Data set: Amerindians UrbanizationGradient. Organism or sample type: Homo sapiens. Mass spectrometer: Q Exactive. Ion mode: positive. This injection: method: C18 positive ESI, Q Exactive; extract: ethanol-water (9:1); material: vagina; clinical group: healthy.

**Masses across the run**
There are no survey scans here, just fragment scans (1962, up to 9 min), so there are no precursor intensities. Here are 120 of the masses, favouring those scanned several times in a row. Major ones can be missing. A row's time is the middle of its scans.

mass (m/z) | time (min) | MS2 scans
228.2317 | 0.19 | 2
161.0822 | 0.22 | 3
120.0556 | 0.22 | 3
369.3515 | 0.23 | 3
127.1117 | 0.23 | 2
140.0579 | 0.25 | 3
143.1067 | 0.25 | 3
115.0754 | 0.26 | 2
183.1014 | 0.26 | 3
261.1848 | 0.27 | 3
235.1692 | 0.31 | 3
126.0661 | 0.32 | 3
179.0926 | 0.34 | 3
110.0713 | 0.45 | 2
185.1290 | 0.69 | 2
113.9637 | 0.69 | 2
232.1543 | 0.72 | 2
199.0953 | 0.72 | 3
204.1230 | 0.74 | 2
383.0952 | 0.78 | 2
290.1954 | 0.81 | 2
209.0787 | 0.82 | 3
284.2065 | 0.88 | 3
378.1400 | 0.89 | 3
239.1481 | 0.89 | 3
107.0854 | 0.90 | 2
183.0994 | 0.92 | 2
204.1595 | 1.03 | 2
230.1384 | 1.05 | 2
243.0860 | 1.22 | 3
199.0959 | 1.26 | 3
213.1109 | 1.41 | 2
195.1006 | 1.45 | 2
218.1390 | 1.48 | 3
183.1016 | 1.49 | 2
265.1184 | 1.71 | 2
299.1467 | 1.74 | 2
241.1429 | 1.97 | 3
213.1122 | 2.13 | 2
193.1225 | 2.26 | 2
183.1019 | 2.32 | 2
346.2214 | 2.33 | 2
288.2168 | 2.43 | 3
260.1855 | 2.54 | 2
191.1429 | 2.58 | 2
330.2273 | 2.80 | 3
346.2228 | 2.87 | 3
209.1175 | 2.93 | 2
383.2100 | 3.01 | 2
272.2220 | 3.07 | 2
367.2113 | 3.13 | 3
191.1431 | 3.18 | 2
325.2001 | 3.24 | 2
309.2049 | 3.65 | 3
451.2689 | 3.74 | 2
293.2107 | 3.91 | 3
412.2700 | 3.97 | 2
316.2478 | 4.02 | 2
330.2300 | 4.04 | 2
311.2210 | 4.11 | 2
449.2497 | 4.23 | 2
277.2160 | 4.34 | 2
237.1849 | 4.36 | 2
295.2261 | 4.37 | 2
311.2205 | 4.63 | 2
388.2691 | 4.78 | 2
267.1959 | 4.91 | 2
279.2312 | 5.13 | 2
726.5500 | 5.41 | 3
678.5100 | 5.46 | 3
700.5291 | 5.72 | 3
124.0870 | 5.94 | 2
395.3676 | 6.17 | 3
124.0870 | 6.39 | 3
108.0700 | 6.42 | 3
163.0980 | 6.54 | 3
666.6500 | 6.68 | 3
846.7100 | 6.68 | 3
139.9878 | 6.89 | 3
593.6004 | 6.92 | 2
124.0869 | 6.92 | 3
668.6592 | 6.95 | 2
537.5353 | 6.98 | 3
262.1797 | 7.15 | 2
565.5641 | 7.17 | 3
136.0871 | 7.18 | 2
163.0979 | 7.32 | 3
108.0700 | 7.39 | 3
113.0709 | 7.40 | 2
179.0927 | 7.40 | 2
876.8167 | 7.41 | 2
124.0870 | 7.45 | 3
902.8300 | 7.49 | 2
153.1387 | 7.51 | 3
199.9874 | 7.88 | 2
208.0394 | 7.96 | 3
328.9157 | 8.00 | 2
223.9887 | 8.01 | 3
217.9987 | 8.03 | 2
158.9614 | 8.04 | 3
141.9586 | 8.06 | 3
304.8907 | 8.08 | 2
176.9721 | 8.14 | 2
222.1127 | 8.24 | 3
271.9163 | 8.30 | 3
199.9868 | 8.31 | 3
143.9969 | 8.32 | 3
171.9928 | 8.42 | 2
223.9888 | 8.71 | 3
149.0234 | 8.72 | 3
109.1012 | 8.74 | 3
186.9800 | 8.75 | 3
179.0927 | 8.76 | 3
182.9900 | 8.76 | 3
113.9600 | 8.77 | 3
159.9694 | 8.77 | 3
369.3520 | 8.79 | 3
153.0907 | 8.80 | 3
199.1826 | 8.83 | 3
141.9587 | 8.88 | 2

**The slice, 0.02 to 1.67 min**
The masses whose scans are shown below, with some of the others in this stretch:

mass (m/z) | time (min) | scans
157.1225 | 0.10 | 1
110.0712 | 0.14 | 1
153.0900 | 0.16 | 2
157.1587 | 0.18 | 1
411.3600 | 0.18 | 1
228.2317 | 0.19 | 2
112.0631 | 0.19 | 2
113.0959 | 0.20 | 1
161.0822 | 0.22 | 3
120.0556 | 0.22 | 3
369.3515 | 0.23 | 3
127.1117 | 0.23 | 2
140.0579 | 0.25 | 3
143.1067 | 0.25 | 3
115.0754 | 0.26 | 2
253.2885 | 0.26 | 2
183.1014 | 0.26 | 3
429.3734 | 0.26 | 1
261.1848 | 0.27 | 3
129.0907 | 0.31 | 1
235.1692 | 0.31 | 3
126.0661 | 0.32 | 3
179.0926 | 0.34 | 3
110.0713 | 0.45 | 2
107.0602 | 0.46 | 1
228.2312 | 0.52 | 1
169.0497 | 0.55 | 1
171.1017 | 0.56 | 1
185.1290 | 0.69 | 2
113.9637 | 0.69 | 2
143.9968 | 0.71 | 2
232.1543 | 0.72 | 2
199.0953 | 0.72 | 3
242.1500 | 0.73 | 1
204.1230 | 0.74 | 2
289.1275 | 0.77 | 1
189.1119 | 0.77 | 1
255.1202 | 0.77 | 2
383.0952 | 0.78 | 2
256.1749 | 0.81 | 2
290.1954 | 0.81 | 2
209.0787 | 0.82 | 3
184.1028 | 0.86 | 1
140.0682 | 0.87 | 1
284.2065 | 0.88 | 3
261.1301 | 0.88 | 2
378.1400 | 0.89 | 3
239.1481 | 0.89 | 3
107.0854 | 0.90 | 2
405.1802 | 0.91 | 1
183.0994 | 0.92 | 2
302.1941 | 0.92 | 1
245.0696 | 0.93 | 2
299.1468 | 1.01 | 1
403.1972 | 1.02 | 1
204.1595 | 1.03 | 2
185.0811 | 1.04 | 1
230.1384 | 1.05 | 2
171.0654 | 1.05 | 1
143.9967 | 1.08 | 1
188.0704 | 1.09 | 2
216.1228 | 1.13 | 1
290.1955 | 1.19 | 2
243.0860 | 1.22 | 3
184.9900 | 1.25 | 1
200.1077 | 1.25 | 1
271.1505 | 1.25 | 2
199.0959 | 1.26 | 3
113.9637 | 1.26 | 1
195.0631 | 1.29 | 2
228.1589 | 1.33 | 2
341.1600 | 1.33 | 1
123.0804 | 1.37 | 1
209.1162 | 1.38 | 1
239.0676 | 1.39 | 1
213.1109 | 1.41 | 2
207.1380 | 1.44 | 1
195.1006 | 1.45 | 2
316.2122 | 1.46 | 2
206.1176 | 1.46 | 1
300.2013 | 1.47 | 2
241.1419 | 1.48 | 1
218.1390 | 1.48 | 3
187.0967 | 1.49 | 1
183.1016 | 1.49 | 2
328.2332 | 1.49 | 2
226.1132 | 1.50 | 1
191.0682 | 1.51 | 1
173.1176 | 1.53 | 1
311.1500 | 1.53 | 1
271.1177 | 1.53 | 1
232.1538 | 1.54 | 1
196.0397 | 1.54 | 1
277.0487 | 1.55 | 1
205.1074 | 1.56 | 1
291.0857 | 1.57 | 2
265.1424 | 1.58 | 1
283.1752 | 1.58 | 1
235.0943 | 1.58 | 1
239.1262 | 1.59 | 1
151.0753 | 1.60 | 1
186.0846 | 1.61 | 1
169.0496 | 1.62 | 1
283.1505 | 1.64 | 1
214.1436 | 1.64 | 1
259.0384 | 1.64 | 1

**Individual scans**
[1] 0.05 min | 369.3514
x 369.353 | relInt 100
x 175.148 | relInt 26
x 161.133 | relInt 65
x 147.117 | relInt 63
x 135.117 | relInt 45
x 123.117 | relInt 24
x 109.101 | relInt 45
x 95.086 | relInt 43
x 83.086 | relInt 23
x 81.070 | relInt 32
The ion is C27H45+. Likely class: Steroids and steroid derivatives.
Annotated peaks: 81.070 = C6H9+; 83.086 = C6H11+; 95.086 = C7H11+; 109.101 = C8H13+; 123.117 = C9H15+; 135.117 = C10H15+; 147.117 = C11H15+; 161.133 = C12H17+; 175.148 = C13H19+; 369.353 = C27H45+ (precursor)

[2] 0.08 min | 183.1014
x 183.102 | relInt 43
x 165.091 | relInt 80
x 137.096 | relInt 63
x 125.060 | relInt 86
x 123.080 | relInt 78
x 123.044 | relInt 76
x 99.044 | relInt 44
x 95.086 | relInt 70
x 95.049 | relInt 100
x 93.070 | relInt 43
The ion is C10H15O3+.
Annotated peaks: 93.070 = C7H9+; 95.049 = C6H7O+; 95.086 = C7H11+; 99.044 = C5H7O2+; 123.044 = C7H7O2+; 125.060 = C7H9O2+; 137.096 = C9H13O+; 165.091 = C10H13O2+; 183.102 = C10H15O3+ (precursor)

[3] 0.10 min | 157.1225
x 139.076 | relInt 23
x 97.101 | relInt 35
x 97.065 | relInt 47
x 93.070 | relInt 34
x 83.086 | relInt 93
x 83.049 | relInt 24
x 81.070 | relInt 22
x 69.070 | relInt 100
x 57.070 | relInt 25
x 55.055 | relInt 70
Ion C9H17O2+, likely [M+H]+ of C9H16O2; structure open. Likely class: Lactones.
Annotated peaks: 55.055 = C4H7+; 57.070 = C4H9+; 69.070 = C5H9+; 81.070 = C6H9+; 83.049 = C5H7O+; 83.086 = C6H11+; 93.070 = C7H9+; 97.065 = C6H9O+; 97.101 = C7H13+
Chance of each structure for C9H16O2 [M+H]+: Hept-trans-2-en-1-yl acetate, CCCCC=CCOC(C)=O (7%); hex-2-en-1-yl propanoate, CCCC=CCOC(=O)CC (6%); Delta-nonalactone, CCCCC1CCCC(=O)O1 (4%); Allyl hexanoate, C=CCOC(=O)CCCCC (3%); something else (80%)

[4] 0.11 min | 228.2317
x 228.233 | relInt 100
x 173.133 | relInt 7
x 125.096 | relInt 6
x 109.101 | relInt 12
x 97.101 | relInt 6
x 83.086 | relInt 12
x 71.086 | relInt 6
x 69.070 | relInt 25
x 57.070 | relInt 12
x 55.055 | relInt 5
The ion is C14H30NO+.
Annotated peaks: 55.055 = C4H7+; 57.070 = C4H9+; 69.070 = C5H9+; 71.086 = C5H11+; 83.086 = C6H11+; 97.101 = C7H13+; 109.101 = C8H13+; 228.233 = C14H30NO+ (precursor)

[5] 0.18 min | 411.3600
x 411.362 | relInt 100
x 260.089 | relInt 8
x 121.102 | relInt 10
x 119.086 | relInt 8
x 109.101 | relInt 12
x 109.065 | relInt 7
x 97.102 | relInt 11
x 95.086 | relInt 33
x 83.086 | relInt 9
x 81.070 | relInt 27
The ion is C29H47O+.
Annotated peaks: 81.070 = C6H9+; 83.086 = C6H11+; 95.086 = C7H11+; 97.102 = C7H13+; 109.065 = C7H9O+; 109.101 = C8H13+; 119.086 = C9H11+; 411.362 = C29H47O+ (precursor)
Chance of each structure for C29H46O [M+H]+: Stigmasta-3,5-dien-7-one, CCC(CCC(C)C1CCC2C3C(=O)C=C4C=CCCC4(C)C3CCC12C)C(C)C (12%); something else (88%)

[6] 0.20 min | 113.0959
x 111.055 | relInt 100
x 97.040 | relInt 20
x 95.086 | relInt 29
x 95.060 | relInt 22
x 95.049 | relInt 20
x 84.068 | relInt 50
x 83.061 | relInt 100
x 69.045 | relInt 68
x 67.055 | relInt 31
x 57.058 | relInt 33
Best ion formula, uncertain: C7H13O+. May be an in-source fragment. Some main peaks are unassigned, so the spectrum may be mixed.

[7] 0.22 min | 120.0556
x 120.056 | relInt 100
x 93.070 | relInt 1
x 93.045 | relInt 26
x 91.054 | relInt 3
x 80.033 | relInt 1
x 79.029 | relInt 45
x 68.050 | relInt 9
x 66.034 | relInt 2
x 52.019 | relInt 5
The ion is C6H6N3+.
Annotated peaks: 52.019 = C3H2N+; 66.034 = C4H4N+; 79.029 = C4H3N2+; 93.045 = C5H5N2+; 120.056 = C6H6N3+ (precursor)

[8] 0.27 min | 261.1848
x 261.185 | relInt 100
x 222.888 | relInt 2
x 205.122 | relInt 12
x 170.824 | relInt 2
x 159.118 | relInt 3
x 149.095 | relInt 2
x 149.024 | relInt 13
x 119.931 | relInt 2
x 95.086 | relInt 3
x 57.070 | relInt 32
The ion is C17H25O2+.
Annotated peaks: 57.070 = C4H9+; 95.086 = C7H11+; 159.118 = C12H15+; 205.122 = C13H17O2+; 261.185 = C17H25O2+ (precursor)
Chance of each structure for C17H24O2 [M+H]+: 1-(3,5-ditert-butyl-4-hydroxyphenyl)prop-2-en-1-one, C=CC(=O)c1cc(C(C)(C)C)c(O)c(C(C)(C)C)c1 (8%); 6,8-ditert-butyl-3,4-dihydrochromen-2-one, CC(C)(C)c1cc2c(c(C(C)(C)C)c1)OC(=O)CC2 (3%); CC(=O)c1cc(C(C)(C)C)c(C=O)c(C(C)(C)C)c1 (in silico) (3%); something else (86%)

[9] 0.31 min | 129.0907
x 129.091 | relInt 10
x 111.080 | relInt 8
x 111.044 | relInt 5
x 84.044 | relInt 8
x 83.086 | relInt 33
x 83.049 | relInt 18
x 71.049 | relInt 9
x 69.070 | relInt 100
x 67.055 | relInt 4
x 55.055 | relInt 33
Ion C7H13O2+, likely [M+H]+ of C7H12O2; structure open.
Annotated peaks: 55.055 = C4H7+; 69.070 = C5H9+; 71.049 = C4H7O+; 83.049 = C5H7O+; 83.086 = C6H11+; 111.080 = C7H11O+; 129.091 = C7H13O2+ (precursor)

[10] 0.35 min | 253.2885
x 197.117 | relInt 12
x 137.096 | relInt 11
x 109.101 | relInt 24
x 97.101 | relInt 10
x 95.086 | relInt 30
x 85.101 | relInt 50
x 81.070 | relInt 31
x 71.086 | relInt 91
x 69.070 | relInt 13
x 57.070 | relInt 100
The ion is C18H37+.
Annotated peaks: 57.070 = C4H9+; 69.070 = C5H9+; 71.086 = C5H11+; 85.101 = C6H13+; 97.101 = C7H13+

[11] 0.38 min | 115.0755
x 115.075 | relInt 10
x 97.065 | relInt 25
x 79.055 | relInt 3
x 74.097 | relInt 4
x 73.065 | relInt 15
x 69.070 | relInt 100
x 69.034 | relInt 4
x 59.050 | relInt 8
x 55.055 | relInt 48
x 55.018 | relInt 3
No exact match. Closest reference: Mevalolactone, CC1(O)CCOC(=O)C1 ([M+H]+ 131.0703), shifted by -15.9949 (-O). That gives C6H10O2 ([M+H]+). Likely change: one oxygen fewer (a deoxy form).
Annotated peaks: 55.055 = C4H7+; 59.050 = C3H7O+; 69.034 = C4H5O+; 69.070 = C5H9+; 73.065 = C4H9O+; 79.055 = C6H7+; 97.065 = C6H9O+; 115.075 = C6H11O2+ (precursor)

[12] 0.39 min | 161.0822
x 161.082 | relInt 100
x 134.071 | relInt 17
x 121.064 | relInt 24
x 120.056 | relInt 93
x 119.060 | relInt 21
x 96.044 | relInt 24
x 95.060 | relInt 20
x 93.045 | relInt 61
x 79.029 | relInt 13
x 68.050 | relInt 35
The ion is C8H9N4+.
Annotated peaks: 68.050 = C4H6N+; 79.029 = C4H3N2+; 93.045 = C5H5N2+; 95.060 = C5H7N2+; 119.060 = C7H7N2+; 120.056 = C6H6N3+; 121.064 = C6H7N3+•; 134.071 = C7H8N3+; 161.082 = C8H9N4+ (precursor)

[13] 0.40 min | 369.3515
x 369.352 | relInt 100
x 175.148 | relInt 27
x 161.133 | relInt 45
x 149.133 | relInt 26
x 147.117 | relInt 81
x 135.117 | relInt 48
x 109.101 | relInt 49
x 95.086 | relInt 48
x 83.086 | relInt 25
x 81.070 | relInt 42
The ion is C27H45+. Likely class: Steroids and steroid derivatives.
Annotated peaks: 81.070 = C6H9+; 83.086 = C6H11+; 95.086 = C7H11+; 109.101 = C8H13+; 135.117 = C10H15+; 147.117 = C11H15+; 149.133 = C11H17+; 161.133 = C12H17+; 175.148 = C13H19+; 369.352 = C27H45+ (precursor)

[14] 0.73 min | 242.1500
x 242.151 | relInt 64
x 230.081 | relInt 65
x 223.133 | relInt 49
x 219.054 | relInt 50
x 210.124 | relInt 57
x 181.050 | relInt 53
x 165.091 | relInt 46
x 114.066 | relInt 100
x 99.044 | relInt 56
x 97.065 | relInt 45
The ion is C11H20N3O3+. This scan alone may not settle the call.
Annotated peaks: 97.065 = C6H9O+; 99.044 = C5H7O2+; 114.066 = C4H8N3O+; 165.091 = C10H13O2+; 210.124 = C10H16N3O2+; 223.133 = C11H17N3O2+•; 242.151 = C11H20N3O3+ (precursor)

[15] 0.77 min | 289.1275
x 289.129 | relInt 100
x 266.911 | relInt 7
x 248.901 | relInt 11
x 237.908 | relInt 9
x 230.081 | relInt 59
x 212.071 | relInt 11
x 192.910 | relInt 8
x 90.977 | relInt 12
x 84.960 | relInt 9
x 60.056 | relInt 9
Best ion formula, uncertain: C14H17N4O3+.
Annotated peaks: 212.071 = C13H10NO2+; 230.081 = C13H12NO3+; 289.129 = C14H17N4O3+ (precursor)

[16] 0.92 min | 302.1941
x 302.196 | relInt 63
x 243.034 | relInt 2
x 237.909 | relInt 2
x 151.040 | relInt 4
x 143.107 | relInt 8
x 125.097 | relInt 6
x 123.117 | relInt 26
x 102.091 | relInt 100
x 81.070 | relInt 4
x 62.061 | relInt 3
Tentatively CC1(C)CC(OC(=O)CCC(=O)O)CC(C)(C)N1CCO (C15H27NO5, [M+H]+).
Annotated peaks: 102.091 = C5H12NO+; 123.117 = C9H15+; 143.107 = C8H15O2+; 302.196 = C15H28NO5+ (precursor)
Chance of each structure for C15H27NO5 [M+H]+: CC1(C)CC(OC(=O)CCC(=O)O)CC(C)(C)N1CCO (69%); something else (31%)

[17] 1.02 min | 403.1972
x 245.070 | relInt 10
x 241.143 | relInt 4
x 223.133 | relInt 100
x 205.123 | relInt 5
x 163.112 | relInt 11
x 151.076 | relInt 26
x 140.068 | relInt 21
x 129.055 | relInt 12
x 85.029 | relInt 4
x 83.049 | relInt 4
Ion C19H31O9+, likely [M+H]+ of C19H30O9; structure open.
Annotated peaks: 83.049 = C5H7O+; 85.029 = C4H5O2+; 129.055 = C6H9O3+; 151.076 = C9H11O2+; 163.112 = C11H15O+; 205.123 = C13H17O2+; 223.133 = C13H19O3+; 241.143 = C13H21O4+

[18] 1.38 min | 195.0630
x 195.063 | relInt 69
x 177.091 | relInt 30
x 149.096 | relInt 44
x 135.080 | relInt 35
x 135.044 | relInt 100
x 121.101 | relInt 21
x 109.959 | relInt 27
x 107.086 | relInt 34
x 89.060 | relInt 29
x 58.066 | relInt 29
Best ion formula, uncertain: C8H12NaO4+. This scan alone may not settle the call.

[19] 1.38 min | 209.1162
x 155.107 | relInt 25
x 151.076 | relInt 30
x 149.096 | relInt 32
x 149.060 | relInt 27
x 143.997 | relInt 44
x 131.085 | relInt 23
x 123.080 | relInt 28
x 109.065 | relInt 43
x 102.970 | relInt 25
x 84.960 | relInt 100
Best ion formula, uncertain: C12H17O3+.
Annotated peaks: 109.065 = C7H9O+; 131.085 = C10H11+; 149.060 = C9H9O2+; 149.096 = C10H13O+; 151.076 = C9H11O2+; 155.107 = C9H15O2+

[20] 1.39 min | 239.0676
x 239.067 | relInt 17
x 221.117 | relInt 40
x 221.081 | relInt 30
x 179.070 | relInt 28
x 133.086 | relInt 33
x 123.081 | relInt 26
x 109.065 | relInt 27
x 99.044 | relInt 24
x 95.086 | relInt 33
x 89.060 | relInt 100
Best ion formula, uncertain: C10H16KO4+.
Annotated peaks: 89.060 = C4H9O2+; 95.086 = C7H11+; 99.044 = C5H7O2+; 109.065 = C7H9O+; 133.086 = C6H13O3+; 239.067 = C10H16KO4+ (precursor)

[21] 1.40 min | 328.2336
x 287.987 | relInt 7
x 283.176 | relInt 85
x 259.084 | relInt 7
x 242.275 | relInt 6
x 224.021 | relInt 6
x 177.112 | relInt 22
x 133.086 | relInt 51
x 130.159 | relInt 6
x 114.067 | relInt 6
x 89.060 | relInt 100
Tentatively CCOCCOCCOCCOCCOCCOCCO (C14H30O7, [M+NH4]+). Likely class: Organooxygen compounds.
Annotated peaks: 89.060 = C4H9O2+; 133.086 = C6H13O3+; 177.112 = C8H17O4+; 283.176 = C12H27O7+
Chance of each structure for C14H30O7 [M+NH4]+: CCOCCOCCOCCOCCOCCOCCO (61%); something else (39%)

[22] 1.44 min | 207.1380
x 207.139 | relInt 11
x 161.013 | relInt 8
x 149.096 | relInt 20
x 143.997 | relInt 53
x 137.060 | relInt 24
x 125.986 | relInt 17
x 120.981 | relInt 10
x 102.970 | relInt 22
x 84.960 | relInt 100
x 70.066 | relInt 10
The ion is C13H19O2+. This scan alone may not settle the call. Some main peaks are unassigned, so the spectrum may be mixed.

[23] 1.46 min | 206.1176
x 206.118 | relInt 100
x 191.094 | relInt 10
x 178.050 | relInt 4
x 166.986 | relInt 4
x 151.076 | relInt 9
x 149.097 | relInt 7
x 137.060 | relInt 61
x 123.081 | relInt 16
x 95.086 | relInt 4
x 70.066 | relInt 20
Best ion formula, uncertain: C12H16NO2+.
Annotated peaks: 70.066 = C4H8N+; 95.086 = C7H11+; 137.060 = C8H9O2+; 149.097 = C10H13O+; 151.076 = C9H11O2+; 191.094 = C11H13NO2+•; 206.118 = C12H16NO2+ (precursor)

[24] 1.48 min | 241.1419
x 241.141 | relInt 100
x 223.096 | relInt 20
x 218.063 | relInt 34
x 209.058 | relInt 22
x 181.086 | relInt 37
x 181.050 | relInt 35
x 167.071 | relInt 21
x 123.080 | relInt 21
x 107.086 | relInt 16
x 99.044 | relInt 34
By mass alone: 107.086 C8H11+.

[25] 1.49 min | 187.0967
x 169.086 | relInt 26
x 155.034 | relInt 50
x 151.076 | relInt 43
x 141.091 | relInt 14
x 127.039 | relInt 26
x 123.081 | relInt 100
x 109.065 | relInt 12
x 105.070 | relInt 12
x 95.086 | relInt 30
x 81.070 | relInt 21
Ion C9H15O4+, likely [M+H]+ of C9H14O4; structure open.
Annotated peaks: 81.070 = C6H9+; 95.086 = C7H11+; 105.070 = C8H9+; 109.065 = C7H9O+; 127.039 = C6H7O3+; 141.091 = C8H13O2+; 151.076 = C9H11O2+; 169.086 = C9H13O3+

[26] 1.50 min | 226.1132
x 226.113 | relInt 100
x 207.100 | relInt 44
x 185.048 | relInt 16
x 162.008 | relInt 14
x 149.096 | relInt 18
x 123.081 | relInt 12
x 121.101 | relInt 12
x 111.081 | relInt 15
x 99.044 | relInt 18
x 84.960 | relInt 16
By mass alone: 149.096 C10H13O+.

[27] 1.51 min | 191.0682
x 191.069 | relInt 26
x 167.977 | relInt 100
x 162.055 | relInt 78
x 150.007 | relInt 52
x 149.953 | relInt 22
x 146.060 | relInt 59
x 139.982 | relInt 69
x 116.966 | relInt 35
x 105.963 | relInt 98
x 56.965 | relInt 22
Best ion formula, uncertain: C9H12NaO3+. This scan alone may not settle the call. Some main peaks are unassigned, so the spectrum may be mixed.

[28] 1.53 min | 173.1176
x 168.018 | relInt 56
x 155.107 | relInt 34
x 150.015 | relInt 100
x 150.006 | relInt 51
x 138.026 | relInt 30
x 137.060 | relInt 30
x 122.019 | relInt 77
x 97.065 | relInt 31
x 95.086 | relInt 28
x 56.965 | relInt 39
Ion C9H17O3+, likely [M+H]+ of C9H16O3; structure open. Some main peaks are unassigned, so the spectrum may be mixed.

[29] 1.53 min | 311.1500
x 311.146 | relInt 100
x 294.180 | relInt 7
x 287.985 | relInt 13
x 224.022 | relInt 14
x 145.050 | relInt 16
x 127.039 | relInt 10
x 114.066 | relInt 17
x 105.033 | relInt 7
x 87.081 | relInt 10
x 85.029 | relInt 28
By mass alone: 127.039 C6H7O3+, 114.066 C4H8N3O+, 87.081 C5H11O+, 85.029 C4H5O2+.

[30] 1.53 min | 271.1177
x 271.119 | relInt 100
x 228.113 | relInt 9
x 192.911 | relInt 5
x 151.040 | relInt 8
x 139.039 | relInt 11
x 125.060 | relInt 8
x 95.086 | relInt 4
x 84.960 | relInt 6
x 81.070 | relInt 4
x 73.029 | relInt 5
Ion C13H19O6+, likely [M+H]+ of C13H18O6; structure open.
Annotated peaks: 73.029 = C3H5O2+; 81.070 = C6H9+; 95.086 = C7H11+; 125.060 = C7H9O2+; 139.039 = C7H7O3+; 151.040 = C8H7O3+; 271.119 = C13H19O6+ (precursor)
Chance of each structure for C13H18O6 [M+H]+: COC(=O)C1=COC(C)C(C=O)C1CC1OCCO1 (21%); COC(=O)C1C(O)CC=C(C=O)C1CC1OCCO1 (7%); 2,5-bis(ethoxycarbonyl)cyclohex-3-ene-1-carboxylic acid, CCOC(=O)C1C=CC(C(=O)OCC)C(C(=O)O)C1 (3%); something else (69%)

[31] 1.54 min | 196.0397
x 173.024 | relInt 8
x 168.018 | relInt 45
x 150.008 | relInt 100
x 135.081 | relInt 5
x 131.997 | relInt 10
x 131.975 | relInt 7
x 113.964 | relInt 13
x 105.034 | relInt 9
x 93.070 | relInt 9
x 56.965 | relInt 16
Unassigned.

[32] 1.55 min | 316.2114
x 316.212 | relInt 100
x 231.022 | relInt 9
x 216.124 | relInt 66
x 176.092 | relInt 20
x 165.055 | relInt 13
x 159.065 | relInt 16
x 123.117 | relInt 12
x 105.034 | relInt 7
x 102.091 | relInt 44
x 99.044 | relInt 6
Tentatively COC(=O)CCC(=O)OCCN1C(C)(C)CC(O)CC1(C)C (C16H29NO5, [M+H]+).
Annotated peaks: 99.044 = C5H7O2+; 102.091 = C5H12NO+; 105.034 = C7H5O+; 123.117 = C9H15+; 159.065 = C7H11O4+; 165.055 = C9H9O3+; 176.092 = C7H14NO4+; 216.124 = C10H18NO4+; 316.212 = C16H30NO5+ (precursor)
Chance of each structure for C16H29NO5 [M+H]+: COC(=O)CCC(=O)OCCN1C(C)(C)CC(O)CC1(C)C (61%); C=C(CC(=O)OC)OOCCN1C(C)(C)CC(O)CC1(C)C (6%); COC(=O)CCC(=O)OCCN1C(C)(C)CCC(O)C1(C)C (3%); something else (30%)

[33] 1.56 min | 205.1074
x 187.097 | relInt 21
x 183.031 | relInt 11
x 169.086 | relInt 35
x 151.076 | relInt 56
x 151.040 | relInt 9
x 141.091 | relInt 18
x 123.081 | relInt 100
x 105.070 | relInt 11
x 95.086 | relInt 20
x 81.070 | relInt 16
Ion C9H17O5+, likely [M+H]+ of C9H16O5; structure open.
Annotated peaks: 81.070 = C6H9+; 95.086 = C7H11+; 105.070 = C8H9+; 141.091 = C8H13O2+; 151.076 = C9H11O2+; 169.086 = C9H13O3+; 187.097 = C9H15O4+

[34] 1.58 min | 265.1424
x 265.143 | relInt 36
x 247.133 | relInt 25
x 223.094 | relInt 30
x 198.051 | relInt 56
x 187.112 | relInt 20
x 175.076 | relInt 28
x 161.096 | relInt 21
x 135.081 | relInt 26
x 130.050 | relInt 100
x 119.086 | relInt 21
Ion C15H21O4+, likely [M+H]+ of C15H20O4; structure open.
Annotated peaks: 119.086 = C9H11+; 135.081 = C9H11O+; 161.096 = C11H13O+; 175.076 = C11H11O2+; 187.112 = C13H15O+; 247.133 = C15H19O3+; 265.143 = C15H21O4+ (precursor)

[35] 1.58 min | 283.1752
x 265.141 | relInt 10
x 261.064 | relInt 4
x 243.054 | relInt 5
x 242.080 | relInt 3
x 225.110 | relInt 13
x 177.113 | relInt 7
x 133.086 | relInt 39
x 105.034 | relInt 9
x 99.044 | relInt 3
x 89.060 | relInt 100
C12H26O7, [M+H]+: Hexaethylene glycol or an isomer (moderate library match). OCCOCCOCCOCCOCCOCCO.
Annotated peaks: 89.060 = C4H9O2+; 133.086 = C6H13O3+; 177.113 = C8H17O4+

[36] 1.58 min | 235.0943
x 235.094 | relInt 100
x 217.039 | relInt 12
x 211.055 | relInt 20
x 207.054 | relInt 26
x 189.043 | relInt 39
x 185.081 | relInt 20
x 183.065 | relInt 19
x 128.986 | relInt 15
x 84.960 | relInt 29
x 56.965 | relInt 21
Best ion formula, uncertain: C11H16NaO4+. This scan alone may not settle the call. Some main peaks are unassigned, so the spectrum may be mixed.

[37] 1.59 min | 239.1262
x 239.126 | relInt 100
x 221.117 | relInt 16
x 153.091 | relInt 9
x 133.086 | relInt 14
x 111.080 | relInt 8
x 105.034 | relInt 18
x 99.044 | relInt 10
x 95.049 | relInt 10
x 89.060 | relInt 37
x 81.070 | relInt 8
Neutral losses: H2O to 221.117. By mass alone: 133.086 C6H13O3+, 99.044 C5H7O2+, 95.049 C6H7O+, 89.060 C4H9O2+, 81.070 C6H9+.

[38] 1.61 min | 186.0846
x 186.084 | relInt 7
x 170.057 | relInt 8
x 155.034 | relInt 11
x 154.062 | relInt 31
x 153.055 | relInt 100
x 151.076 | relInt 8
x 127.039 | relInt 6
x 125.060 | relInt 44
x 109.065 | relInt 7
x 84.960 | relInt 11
Ion C9H13O4+, likely [M+H]+ of C9H12O4; structure open. The selected precursor is its M+1 isotope peak.

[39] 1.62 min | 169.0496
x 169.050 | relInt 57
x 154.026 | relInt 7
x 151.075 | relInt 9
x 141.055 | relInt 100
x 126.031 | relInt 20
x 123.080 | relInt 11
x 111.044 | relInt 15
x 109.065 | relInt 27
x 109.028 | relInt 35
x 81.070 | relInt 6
Ion C8H9O4+, likely [M+H]+ of C8H8O4; structure open.
Annotated peaks: 81.070 = C6H9+; 109.028 = C6H5O2+; 111.044 = C6H7O2+; 126.031 = C6H6O3+•; 141.055 = C7H9O3+; 169.050 = C8H9O4+ (precursor)

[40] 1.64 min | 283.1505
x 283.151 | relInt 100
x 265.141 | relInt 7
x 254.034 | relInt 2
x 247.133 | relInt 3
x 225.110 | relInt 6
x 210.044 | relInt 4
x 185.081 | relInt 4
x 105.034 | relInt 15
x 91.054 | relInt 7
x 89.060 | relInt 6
Best ion formula, uncertain: C13H24NaO5+. This scan alone may not settle the call.
Annotated peaks: 89.060 = C4H9O2+; 91.054 = C7H7+; 105.034 = C7H5O+; 185.081 = C9H13O4+; 225.110 = C10H18NaO4+; 265.141 = C13H22NaO4+; 283.151 = C13H24NaO5+ (precursor)

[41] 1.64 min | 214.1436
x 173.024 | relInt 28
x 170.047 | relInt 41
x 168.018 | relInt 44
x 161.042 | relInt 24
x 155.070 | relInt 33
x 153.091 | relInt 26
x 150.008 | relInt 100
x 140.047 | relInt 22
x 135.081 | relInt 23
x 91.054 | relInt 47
Ion C11H20NO3+, likely [M+NH4]+ of C11H16O3; structure open. Some main peaks are unassigned, so the spectrum may be mixed.

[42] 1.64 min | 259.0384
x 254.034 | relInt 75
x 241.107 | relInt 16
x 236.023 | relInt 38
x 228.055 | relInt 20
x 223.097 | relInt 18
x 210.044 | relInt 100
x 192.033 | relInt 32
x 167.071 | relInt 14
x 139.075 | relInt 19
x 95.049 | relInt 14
By mass alone: 95.049 C6H7O+.

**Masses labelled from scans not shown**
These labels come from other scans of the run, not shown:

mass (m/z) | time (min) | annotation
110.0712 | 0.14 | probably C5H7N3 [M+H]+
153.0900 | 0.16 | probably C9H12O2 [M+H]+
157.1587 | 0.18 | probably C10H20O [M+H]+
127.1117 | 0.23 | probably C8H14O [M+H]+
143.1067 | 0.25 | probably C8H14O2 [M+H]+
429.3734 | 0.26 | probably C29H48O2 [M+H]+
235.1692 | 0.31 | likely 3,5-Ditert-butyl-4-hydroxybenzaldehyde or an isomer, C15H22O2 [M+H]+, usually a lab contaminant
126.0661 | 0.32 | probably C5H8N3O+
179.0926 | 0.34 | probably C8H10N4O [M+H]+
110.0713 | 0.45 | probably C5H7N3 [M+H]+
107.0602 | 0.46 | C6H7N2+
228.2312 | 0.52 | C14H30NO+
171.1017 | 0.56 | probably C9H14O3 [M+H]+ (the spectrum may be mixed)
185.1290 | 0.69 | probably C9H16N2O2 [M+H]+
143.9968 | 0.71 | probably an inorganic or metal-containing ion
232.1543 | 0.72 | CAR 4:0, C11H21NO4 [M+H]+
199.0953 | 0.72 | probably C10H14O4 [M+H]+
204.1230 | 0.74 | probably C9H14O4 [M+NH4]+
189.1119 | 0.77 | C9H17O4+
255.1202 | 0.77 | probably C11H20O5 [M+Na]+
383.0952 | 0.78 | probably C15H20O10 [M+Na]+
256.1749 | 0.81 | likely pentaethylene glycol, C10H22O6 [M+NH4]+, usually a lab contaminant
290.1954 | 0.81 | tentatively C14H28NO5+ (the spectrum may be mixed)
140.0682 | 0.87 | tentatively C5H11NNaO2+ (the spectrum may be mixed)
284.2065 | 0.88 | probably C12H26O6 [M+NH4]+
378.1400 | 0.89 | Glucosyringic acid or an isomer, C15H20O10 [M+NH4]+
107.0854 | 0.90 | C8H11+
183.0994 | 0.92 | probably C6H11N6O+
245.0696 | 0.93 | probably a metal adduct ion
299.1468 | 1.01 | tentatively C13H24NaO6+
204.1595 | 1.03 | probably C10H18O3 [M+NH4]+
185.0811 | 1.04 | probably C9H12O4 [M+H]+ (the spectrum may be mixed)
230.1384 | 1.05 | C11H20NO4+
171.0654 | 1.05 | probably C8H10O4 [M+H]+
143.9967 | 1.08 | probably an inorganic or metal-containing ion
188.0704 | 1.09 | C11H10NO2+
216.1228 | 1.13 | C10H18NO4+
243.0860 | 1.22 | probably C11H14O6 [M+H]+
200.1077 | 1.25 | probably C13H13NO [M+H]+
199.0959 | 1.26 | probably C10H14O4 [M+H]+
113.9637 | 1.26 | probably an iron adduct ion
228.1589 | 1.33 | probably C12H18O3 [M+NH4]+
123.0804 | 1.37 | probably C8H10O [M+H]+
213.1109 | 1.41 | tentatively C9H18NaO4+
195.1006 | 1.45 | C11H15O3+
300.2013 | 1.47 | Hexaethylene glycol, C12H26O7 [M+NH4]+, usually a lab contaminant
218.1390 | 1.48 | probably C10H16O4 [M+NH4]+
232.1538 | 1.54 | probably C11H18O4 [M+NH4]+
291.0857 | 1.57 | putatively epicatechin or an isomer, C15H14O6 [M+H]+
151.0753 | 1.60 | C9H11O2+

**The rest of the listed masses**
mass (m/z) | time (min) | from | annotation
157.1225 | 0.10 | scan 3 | probably C9H16O2 [M+H]+
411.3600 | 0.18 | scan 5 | C29H47O+
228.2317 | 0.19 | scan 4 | C14H30NO+
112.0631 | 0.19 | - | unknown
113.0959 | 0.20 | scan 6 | tentatively C7H13O+ (the spectrum may be mixed)
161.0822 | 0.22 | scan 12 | C8H9N4+
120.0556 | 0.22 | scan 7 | C6H6N3+
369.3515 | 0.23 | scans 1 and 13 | C27H45+
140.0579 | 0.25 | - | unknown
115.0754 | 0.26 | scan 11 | probably C6H10O2 [M+H]+
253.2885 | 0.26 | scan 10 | C18H37+
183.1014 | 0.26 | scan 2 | C10H15O3+
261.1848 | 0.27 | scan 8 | C17H25O2+
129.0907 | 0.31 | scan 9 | probably C7H12O2 [M+H]+
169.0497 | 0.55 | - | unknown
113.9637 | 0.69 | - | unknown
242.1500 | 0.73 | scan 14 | probably C11H20N3O3+
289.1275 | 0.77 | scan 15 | tentatively C14H17N4O3+
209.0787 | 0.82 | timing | probably [M+Na]+ of the molecule that gives 204.1230 (C9H14O4)
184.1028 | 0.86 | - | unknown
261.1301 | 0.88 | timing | probably [M+Na]+ of the molecule that gives 256.1749 (likely pentaethylene glycol), usually a lab contaminant
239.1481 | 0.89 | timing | probably [M+H]+ of the molecule that gives 256.1749 (likely pentaethylene glycol), usually a lab contaminant
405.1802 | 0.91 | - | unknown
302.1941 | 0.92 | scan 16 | tentatively CC1(C)CC(OC(=O)CCC(=O)O)CC(C)(C)N1CCO, C15H27NO5 [M+H]+, usually a lab contaminant
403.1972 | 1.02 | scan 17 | probably C19H30O9 [M+H]+
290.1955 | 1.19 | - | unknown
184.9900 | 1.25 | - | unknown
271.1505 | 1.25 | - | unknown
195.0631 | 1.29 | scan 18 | tentatively C8H12NaO4+
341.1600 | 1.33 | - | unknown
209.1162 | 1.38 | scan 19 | tentatively C12H17O3+
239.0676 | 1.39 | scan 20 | tentatively C10H16KO4+
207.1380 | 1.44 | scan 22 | probably C13H19O2+ (the spectrum may be mixed)
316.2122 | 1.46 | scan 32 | tentatively COC(=O)CCC(=O)OCCN1C(C)(C)CC(O)CC1(C)C, C16H29NO5 [M+H]+, usually a lab contaminant
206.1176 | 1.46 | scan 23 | tentatively C12H16NO2+
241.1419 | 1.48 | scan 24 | unknown
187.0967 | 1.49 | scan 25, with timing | probably [M+H-H2O]+ of the molecule that gives 205.1074 (C9H16O5)
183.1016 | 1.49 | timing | probably [M+H-H2O]+ of the molecule that gives 218.1390 (C10H16O4)
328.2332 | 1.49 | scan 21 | tentatively CCOCCOCCOCCOCCOCCOCCO, C14H30O7 [M+NH4]+, usually a lab contaminant
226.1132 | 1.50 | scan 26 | unknown
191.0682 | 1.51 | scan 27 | tentatively C9H12NaO3+ (the spectrum may be mixed)
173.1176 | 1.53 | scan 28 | probably C9H16O3 [M+H]+ (the spectrum may be mixed)
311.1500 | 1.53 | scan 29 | unknown
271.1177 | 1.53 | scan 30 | probably C13H18O6 [M+H]+
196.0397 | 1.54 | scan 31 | unknown
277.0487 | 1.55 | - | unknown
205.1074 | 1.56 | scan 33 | probably C9H16O5 [M+H]+
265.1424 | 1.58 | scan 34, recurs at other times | probably C15H20O4 [M+H]+ (perhaps background, or a peak's tail)
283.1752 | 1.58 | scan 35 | tentatively Hexaethylene glycol or an isomer, C12H26O7 [M+H]+, usually a lab contaminant
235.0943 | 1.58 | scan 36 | tentatively C11H16NaO4+ (the spectrum may be mixed)
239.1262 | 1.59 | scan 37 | unknown
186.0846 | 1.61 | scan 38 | perhaps an isotope peak of C9H13O4+
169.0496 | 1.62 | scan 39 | probably C8H8O4 [M+H]+
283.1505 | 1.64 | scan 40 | tentatively C13H24NaO5+
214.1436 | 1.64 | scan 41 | probably C11H16O3 [M+NH4]+ (the spectrum may be mixed)
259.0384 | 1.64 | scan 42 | unknown

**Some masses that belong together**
- At 0.74 min, 2 masses probably come from one molecule, C9H14O4: 204.1230 [M+NH4]+ and 209.0787 [M+Na]+.
- At 0.81 min, 3 masses probably come from one molecule, likely pentaethylene glycol (C10H22O6), usually a lab contaminant: 256.1749 [M+NH4]+, 239.1481 [M+H]+ and 261.1301 [M+Na]+.
- At 1.48 min, 2 masses probably come from one molecule, C10H16O4: 218.1390 [M+NH4]+ and 183.1016 [M+H-H2O]+.
- At 1.56 min, 2 masses probably come from one molecule, C9H16O5: 205.1074 [M+H]+ and 187.0967 [M+H-H2O]+.